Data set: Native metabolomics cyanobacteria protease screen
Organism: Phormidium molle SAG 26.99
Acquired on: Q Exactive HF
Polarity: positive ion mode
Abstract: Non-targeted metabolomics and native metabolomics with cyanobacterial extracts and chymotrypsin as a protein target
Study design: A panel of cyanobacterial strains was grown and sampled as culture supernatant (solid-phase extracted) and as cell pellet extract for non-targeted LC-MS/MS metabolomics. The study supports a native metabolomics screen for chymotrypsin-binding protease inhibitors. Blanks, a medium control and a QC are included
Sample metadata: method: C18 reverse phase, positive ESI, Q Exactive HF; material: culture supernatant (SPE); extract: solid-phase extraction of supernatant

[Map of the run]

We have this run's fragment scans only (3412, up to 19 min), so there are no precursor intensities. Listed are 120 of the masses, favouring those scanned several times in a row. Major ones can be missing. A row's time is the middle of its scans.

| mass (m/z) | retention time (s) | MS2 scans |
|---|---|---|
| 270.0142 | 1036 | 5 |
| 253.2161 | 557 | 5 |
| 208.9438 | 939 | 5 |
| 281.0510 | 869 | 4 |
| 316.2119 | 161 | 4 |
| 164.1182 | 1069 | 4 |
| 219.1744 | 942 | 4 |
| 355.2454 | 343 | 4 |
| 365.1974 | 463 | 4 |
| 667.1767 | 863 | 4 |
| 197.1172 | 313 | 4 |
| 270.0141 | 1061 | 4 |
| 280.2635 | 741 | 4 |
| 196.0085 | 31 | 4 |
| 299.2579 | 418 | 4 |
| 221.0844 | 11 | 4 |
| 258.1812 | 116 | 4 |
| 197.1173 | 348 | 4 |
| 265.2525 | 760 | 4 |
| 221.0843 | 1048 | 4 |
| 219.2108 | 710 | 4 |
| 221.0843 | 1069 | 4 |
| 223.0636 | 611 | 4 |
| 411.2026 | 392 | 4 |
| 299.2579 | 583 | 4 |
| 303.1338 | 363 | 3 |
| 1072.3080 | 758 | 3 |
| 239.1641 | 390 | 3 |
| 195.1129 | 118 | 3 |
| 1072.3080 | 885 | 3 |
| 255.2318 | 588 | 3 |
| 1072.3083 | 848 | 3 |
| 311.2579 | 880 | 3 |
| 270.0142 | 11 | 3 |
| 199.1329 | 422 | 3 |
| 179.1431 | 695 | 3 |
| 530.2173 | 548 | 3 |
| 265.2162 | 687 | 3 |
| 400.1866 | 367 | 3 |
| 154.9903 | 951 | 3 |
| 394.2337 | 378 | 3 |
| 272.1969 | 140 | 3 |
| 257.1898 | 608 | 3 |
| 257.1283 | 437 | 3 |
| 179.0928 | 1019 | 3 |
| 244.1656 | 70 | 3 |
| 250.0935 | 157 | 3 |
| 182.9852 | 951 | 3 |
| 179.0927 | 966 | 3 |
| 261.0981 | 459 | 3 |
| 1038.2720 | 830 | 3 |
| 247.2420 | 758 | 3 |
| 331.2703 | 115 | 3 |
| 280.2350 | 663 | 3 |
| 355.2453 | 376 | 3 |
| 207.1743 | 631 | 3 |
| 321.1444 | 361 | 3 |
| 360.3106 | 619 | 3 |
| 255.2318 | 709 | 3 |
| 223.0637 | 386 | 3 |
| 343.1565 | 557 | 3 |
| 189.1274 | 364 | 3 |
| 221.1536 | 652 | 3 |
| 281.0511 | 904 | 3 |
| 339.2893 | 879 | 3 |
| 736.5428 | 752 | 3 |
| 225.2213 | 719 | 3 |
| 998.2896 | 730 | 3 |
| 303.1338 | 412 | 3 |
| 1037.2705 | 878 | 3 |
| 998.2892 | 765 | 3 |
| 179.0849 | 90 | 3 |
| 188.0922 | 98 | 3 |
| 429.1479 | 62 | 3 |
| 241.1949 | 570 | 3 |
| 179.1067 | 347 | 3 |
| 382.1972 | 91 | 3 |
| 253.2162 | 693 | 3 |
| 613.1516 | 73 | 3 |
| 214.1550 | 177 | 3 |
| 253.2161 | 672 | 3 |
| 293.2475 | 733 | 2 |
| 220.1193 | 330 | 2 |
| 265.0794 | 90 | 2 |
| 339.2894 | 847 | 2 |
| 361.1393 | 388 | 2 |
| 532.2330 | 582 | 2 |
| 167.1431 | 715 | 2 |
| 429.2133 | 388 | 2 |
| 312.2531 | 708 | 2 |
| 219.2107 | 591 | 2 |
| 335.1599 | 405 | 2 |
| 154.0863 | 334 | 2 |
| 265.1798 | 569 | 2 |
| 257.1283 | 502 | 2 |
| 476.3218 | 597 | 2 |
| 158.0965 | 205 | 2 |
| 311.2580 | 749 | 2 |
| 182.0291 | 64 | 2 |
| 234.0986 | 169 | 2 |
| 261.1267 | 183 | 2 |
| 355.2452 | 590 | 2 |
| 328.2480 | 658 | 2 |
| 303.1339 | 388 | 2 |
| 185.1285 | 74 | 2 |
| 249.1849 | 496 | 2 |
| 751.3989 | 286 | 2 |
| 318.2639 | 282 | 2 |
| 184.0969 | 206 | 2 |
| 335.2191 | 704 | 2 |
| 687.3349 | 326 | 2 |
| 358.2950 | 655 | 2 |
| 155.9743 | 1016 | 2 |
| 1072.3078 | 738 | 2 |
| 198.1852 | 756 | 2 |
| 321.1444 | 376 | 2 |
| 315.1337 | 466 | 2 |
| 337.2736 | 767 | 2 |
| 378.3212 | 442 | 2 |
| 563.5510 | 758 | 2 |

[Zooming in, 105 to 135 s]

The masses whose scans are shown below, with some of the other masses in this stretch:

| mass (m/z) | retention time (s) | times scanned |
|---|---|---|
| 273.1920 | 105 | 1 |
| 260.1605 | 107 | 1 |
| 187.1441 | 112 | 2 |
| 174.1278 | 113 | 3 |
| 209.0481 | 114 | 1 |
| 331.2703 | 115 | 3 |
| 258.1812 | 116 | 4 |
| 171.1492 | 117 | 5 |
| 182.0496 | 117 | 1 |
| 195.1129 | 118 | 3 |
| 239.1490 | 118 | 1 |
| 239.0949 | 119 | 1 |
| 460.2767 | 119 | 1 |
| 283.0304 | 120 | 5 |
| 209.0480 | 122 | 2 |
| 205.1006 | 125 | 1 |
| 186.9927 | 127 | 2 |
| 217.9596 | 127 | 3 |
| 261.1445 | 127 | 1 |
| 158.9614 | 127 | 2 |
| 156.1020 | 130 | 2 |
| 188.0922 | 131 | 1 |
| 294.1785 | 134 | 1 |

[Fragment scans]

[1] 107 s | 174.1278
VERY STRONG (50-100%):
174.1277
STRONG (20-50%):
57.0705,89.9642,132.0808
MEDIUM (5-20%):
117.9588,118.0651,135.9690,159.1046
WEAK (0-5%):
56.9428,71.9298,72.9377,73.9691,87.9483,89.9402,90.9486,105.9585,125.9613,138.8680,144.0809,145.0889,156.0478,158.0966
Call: [M+H]+ of C12H15N; best candidate, uncertain: 2,2,4-Trimethyl-1,2-dihydroquinoline, CC1=CC(C)(C)Nc2ccccc21.

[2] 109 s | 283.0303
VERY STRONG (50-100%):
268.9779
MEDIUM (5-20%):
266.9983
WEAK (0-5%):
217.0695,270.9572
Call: Likely inorganic or metal-containing ion. (p = 0.80)

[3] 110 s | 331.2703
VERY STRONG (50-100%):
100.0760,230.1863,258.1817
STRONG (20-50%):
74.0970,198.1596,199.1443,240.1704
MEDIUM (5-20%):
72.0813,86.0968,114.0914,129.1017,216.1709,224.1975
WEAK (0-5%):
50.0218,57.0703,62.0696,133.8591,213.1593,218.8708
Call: Formula candidates: C16H35N4O3+ 0.62. Top candidate: [M+H]+ of C16H34N4O3. Under C16H35N4O3+: assigned product ions: 258.1817 C12H24N3O3+, 230.1863 C11H24N3O2+, 216.1709 C10H22N3O2+, 199.1443 C10H19N2O2+, 129.1017 C6H13N2O+, 114.0914 C6H12NO+, 100.0760 C5H10NO+, 86.0968 C5H12N+, 74.0970 C4H12N+, 72.0813 C4H10N+, 57.0703 C4H9+. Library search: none.

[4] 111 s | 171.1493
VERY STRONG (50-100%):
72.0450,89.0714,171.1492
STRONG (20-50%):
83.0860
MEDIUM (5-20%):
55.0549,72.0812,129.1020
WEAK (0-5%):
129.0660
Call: Ion C9H19N2O+, likely [M+H]+ of C9H18N2O; structure open. (p = 0.90).
Chance of each structure for C9H18N2O [M+H]+:
3-Cyclohexyl-1,1-dimethylurea, CN(C)C(=O)NC1CCCCC1: 28%
other: 72%
Assigned peaks:
171.1492 = precursor
129.1020 = C6H13N2O+ (C3H6 lost)
89.0714 = C3H9N2O+ (C6H10 lost)
83.0860 = C6H11+ (C3H8N2O lost)
72.0812 = C4H10N+ (C5H9NO lost)
72.0450 = C3H6NO+ (C6H13N lost)
55.0549 = C4H7+

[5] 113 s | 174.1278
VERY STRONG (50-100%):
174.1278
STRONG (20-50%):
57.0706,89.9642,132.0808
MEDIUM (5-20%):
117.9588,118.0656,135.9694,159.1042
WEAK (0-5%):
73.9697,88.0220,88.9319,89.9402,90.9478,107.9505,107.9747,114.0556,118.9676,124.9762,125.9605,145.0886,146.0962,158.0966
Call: [M+H]+ of C12H15N; best candidate, uncertain: 2,2,4-Trimethyl-1,2-dihydroquinoline, CC1=CC(C)(C)Nc2ccccc21. (p = 0.64).
Chance of each structure for C12H15N [M+H]+:
2,2,4-Trimethyl-1,2-dihydroquinoline, CC1=CC(C)(C)Nc2ccccc21: 64%
3-tert-butyl-1H-indole, CC(C)(C)c1c[nH]c2ccccc12: 6%
2-tert-butyl-3H-indole, CC(C)(C)C1=Nc2ccccc2C1: 4%
other: 26%
Assigned peaks:
174.1278 = precursor
159.1042 = C11H13N+•
158.0966 = C11H12N+ (CH4 lost)
146.0962 = C10H12N+ (C2H4 lost)
145.0886 = C10H11N+•
132.0808 = C9H10N+ (C3H6 lost)
118.0656 = C8H8N+ (C4H8 lost)
57.0706 = C4H9+

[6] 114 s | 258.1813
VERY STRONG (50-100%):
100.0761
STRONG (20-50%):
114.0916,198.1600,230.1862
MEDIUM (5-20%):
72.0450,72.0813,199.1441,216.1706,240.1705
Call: Ion formula C12H24N3O3+; adduct and structure open. (p = 0.98). Class: Carboxylic acids and derivatives.
Assigned peaks:
240.1705 = C12H22N3O2+ (H2O lost)
230.1862 = C11H24N3O2+ (CO lost)
216.1706 = C10H22N3O2+ (C2H2O lost)
199.1441 = C10H19N2O2+ (C2H5NO lost)
198.1600 = C10H20N3O+ (C2H4O2 lost)
114.0916 = C6H12NO+
100.0761 = C5H10NO+
72.0813 = C4H10N+
72.0450 = C3H6NO+

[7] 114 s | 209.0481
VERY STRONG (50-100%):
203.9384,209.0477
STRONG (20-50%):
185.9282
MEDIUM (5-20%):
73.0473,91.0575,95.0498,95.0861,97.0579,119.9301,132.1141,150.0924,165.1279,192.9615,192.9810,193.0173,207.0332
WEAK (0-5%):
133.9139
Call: Likely inorganic or metal-containing ion. (p = 0.80)

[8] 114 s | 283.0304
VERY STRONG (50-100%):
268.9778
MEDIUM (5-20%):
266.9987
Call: Likely inorganic or metal-containing ion. (p = 0.80)

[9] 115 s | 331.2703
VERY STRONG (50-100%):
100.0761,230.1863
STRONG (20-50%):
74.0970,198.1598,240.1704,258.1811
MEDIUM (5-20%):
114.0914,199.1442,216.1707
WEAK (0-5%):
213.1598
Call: Fragments with one fitting formula: 114.0914 C6H12NO+, 100.0761 C5H10NO+, 74.0970 C4H12N+. Formula candidates: C16H35N4O3+ 0.39. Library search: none.

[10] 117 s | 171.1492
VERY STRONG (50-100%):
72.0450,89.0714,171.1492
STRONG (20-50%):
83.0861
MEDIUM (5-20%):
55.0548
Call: Ion C9H19N2O+, likely [M+H]+ of C9H18N2O; structure open. (p = 0.90).
Chance of each structure for C9H18N2O [M+H]+:
3-Cyclohexyl-1,1-dimethylurea, CN(C)C(=O)NC1CCCCC1: 28%
other: 72%
Assigned peaks:
171.1492 = precursor
89.0714 = C3H9N2O+ (C6H10 lost)
83.0861 = C6H11+ (C3H8N2O lost)
72.0450 = C3H6NO+ (C6H13N lost)
55.0548 = C4H7+

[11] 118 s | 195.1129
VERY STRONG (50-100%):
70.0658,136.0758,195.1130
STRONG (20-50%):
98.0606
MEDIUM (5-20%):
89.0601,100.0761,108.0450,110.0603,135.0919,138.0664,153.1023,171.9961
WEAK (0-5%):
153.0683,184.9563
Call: Ion formula C10H15N2O2+; adduct and structure open. (p = 0.99).
Assigned peaks:
195.1130 = precursor
153.1023 = C8H13N2O+ (C2H2O lost)
136.0758 = C8H10NO+ (C2H5NO lost)
135.0919 = C8H11N2+ (C2H4O2 lost)
110.0603 = C6H8NO+ (C4H7NO lost)
108.0450 = C6H6NO+ (C4H9NO lost)
100.0761 = C5H10NO+ (C5H5NO lost)
98.0606 = C5H8NO+ (C5H7NO lost)
70.0658 = C4H8N+

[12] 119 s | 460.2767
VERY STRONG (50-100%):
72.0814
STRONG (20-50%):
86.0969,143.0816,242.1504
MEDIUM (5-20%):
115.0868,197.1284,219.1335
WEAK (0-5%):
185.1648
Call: Ion formula probably C20H38N5O7+. The call may need more than this one scan. (p = 0.62).
Assigned peaks:
242.1504 = C11H20N3O3+
197.1284 = C10H17N2O2+
185.1648 = C10H21N2O+
143.0816 = C6H11N2O2+
115.0868 = C5H11N2O+
86.0969 = C5H12N+
72.0814 = C4H10N+

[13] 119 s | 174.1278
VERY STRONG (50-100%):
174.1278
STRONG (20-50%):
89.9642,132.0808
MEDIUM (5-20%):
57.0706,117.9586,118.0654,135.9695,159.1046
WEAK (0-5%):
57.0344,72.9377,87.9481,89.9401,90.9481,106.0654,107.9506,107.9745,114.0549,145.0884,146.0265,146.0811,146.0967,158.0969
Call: [M+H]+ of C12H15N; best candidate, uncertain: 2,2,4-Trimethyl-1,2-dihydroquinoline, CC1=CC(C)(C)Nc2ccccc21. (p = 0.64).
Chance of each structure for C12H15N [M+H]+:
2,2,4-Trimethyl-1,2-dihydroquinoline, CC1=CC(C)(C)Nc2ccccc21: 64%
3-tert-butyl-1H-indole, CC(C)(C)c1c[nH]c2ccccc12: 6%
2-tert-butyl-3H-indole, CC(C)(C)C1=Nc2ccccc2C1: 4%
other: 26%
Assigned peaks:
174.1278 = precursor
159.1046 = C11H13N+•
158.0969 = C11H12N+ (CH4 lost)
146.0967 = C10H12N+ (C2H4 lost)
145.0884 = C10H11N+•
132.0808 = C9H10N+ (C3H6 lost)
118.0654 = C8H8N+ (C4H8 lost)
106.0654 = C7H8N+ (C5H8 lost)
57.0706 = C4H9+

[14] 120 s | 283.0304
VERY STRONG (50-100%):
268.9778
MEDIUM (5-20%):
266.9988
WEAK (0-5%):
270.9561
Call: Likely inorganic or metal-containing ion. (p = 0.80)

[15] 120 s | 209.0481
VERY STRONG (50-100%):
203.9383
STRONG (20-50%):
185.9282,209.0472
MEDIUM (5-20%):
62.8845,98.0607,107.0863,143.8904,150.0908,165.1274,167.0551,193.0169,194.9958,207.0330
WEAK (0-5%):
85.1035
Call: Likely inorganic or metal-containing ion. (p = 0.80)

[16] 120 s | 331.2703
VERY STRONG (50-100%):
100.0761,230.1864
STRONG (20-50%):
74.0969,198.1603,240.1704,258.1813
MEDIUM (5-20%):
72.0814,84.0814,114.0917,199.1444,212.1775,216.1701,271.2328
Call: Formula candidates: C16H35N4O3+ 0.72. Top candidate: [M+H]+ of C16H34N4O3. Under C16H35N4O3+: peaks explained: 258.1813 C12H24N3O3+, 230.1864 C11H24N3O2+, 199.1444 C10H19N2O2+, 198.1603 C10H20N3O+, 114.0917 C6H12NO+, 100.0761 C5H10NO+, 84.0814 C5H10N+, 74.0969 C4H12N+, 72.0814 C4H10N+. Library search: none.

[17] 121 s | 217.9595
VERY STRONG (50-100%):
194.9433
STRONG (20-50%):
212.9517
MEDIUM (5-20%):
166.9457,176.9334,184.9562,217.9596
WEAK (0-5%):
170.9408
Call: Likely inorganic or metal-containing ion. (p = 0.80)

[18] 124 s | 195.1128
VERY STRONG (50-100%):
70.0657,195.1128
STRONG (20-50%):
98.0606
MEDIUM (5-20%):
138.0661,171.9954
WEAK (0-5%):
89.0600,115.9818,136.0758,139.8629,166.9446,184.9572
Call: Tentatively O=C1C2CCCN2C(=O)C2CCCN12 or a related isomer (C10H14N2O2, [M+H]+). (p = 0.58). Class: Carboxylic acids and derivatives.
Assigned peaks:
195.1128 = precursor
136.0758 = C8H10NO+ (C2H5NO lost)
98.0606 = C5H8NO+ (C5H7NO lost)
70.0657 = C4H8N+

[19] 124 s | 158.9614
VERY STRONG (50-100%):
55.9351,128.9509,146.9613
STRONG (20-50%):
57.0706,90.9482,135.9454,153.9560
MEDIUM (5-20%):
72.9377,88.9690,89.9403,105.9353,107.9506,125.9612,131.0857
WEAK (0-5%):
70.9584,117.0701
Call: Likely salt cluster ion. (p = 0.80)

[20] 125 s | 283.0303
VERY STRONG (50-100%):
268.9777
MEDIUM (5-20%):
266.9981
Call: Likely inorganic or metal-containing ion. (p = 0.80)

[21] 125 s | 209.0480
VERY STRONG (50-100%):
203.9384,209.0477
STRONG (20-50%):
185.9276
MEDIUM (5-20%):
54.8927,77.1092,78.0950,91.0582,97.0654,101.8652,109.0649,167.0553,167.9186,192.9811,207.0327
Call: Likely inorganic or metal-containing ion. (p = 0.80)

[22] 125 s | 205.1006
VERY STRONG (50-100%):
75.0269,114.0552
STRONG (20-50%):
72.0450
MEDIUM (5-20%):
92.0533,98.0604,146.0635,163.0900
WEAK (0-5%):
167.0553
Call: Ion C8H17N2O2S+, likely [M+H]+ of C8H16N2O2S; structure open. (p = 0.99). Class: Carboxylic acids and derivatives.
Chance of each structure for C8H16N2O2S [M+H]+:
CSCCNC(=O)CCNC(C)=O (in silico): 22%
other: 78%
Assigned peaks:
163.0900 = C6H15N2OS+ (C2H2O lost)
146.0635 = C6H12NOS+ (C2H5NO lost)
114.0552 = C5H8NO2+ (C3H9NS lost)
98.0604 = C5H8NO+
92.0533 = C3H10NS+
75.0269 = C3H7S+
72.0450 = C3H6NO+

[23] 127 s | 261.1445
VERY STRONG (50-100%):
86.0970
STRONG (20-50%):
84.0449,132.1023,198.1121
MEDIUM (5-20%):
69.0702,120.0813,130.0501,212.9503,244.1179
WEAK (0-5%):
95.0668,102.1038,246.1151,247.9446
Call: Putatively gamma-Glutamylleucine (C11H20N2O5, [M+H]+): CC(C)CC(NC(=O)CCC(N)C(=O)O)C(=O)O No standard was run, so an isomer is possible. (Carboxylic acids and derivatives).
Assigned peaks:
244.1179 = C11H18NO5+ (NH3 lost)
198.1121 = C10H16NO3+ (CH5NO2 lost)
132.1023 = C6H14NO2+
130.0501 = C5H8NO3+
86.0970 = C5H12N+
84.0449 = C4H6NO+

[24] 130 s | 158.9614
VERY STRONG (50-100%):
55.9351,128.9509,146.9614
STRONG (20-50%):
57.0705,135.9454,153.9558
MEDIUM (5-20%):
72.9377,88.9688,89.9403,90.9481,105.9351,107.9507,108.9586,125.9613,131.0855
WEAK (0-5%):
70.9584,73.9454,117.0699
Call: Likely salt cluster ion. (p = 0.80)

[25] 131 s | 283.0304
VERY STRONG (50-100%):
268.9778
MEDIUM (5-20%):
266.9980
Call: Likely inorganic or metal-containing ion. (p = 0.80)

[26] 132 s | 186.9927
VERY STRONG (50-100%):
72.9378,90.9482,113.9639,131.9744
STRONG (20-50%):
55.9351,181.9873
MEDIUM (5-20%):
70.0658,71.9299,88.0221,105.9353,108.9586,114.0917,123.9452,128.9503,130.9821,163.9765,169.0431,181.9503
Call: Likely inorganic or metal-containing ion. (p = 0.80)

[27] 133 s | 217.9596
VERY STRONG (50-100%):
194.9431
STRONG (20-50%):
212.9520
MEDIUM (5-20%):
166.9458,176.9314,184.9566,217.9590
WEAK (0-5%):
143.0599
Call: Likely inorganic or metal-containing ion. (p = 0.80)

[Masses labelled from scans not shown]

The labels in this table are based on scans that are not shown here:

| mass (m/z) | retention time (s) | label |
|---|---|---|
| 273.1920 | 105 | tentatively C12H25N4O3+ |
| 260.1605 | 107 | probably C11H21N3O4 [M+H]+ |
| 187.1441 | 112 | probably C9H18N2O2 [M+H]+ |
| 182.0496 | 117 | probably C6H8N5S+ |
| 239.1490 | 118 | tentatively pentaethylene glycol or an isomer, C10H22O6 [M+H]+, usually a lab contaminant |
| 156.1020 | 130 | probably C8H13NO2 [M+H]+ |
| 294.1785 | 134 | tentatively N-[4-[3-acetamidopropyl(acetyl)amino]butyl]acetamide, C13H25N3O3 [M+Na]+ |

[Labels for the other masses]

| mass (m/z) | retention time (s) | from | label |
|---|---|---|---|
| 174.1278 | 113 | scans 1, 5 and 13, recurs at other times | tentatively 2,2,4-Trimethyl-1,2-dihydroquinoline, C12H15N [M+H]+, usually a lab contaminant (perhaps background, or a peak's tail) |
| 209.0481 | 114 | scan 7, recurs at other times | probably an inorganic or metal-containing ion (perhaps background, or a peak's tail) |
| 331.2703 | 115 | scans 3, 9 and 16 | unlabelled |
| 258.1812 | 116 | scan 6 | C12H24N3O3+ |
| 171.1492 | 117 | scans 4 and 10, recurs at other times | probably C9H18N2O [M+H]+ (perhaps background, or a peak's tail) |
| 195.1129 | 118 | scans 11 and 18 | tentatively O=C1C2CCCN2C(=O)C2CCCN12 or an isomer, C10H14N2O2 [M+H]+ |
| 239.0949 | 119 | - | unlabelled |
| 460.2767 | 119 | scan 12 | tentatively C20H38N5O7+ |
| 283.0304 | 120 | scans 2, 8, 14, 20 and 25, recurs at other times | probably an inorganic or metal-containing ion (perhaps background, or a peak's tail) |
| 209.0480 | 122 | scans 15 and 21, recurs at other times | probably an inorganic or metal-containing ion (perhaps background, or a peak's tail) |
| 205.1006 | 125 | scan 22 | probably C8H16N2O2S [M+H]+ |
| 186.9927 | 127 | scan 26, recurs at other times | probably an inorganic or metal-containing ion (perhaps background, or a peak's tail) |
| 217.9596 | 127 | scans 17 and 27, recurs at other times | probably an inorganic or metal-containing ion (perhaps background, or a peak's tail) |
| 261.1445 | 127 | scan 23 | putatively gamma-Glutamylleucine or an isomer, C11H20N2O5 [M+H]+ |
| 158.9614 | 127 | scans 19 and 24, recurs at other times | probably a salt cluster ion (perhaps background, or a peak's tail) |
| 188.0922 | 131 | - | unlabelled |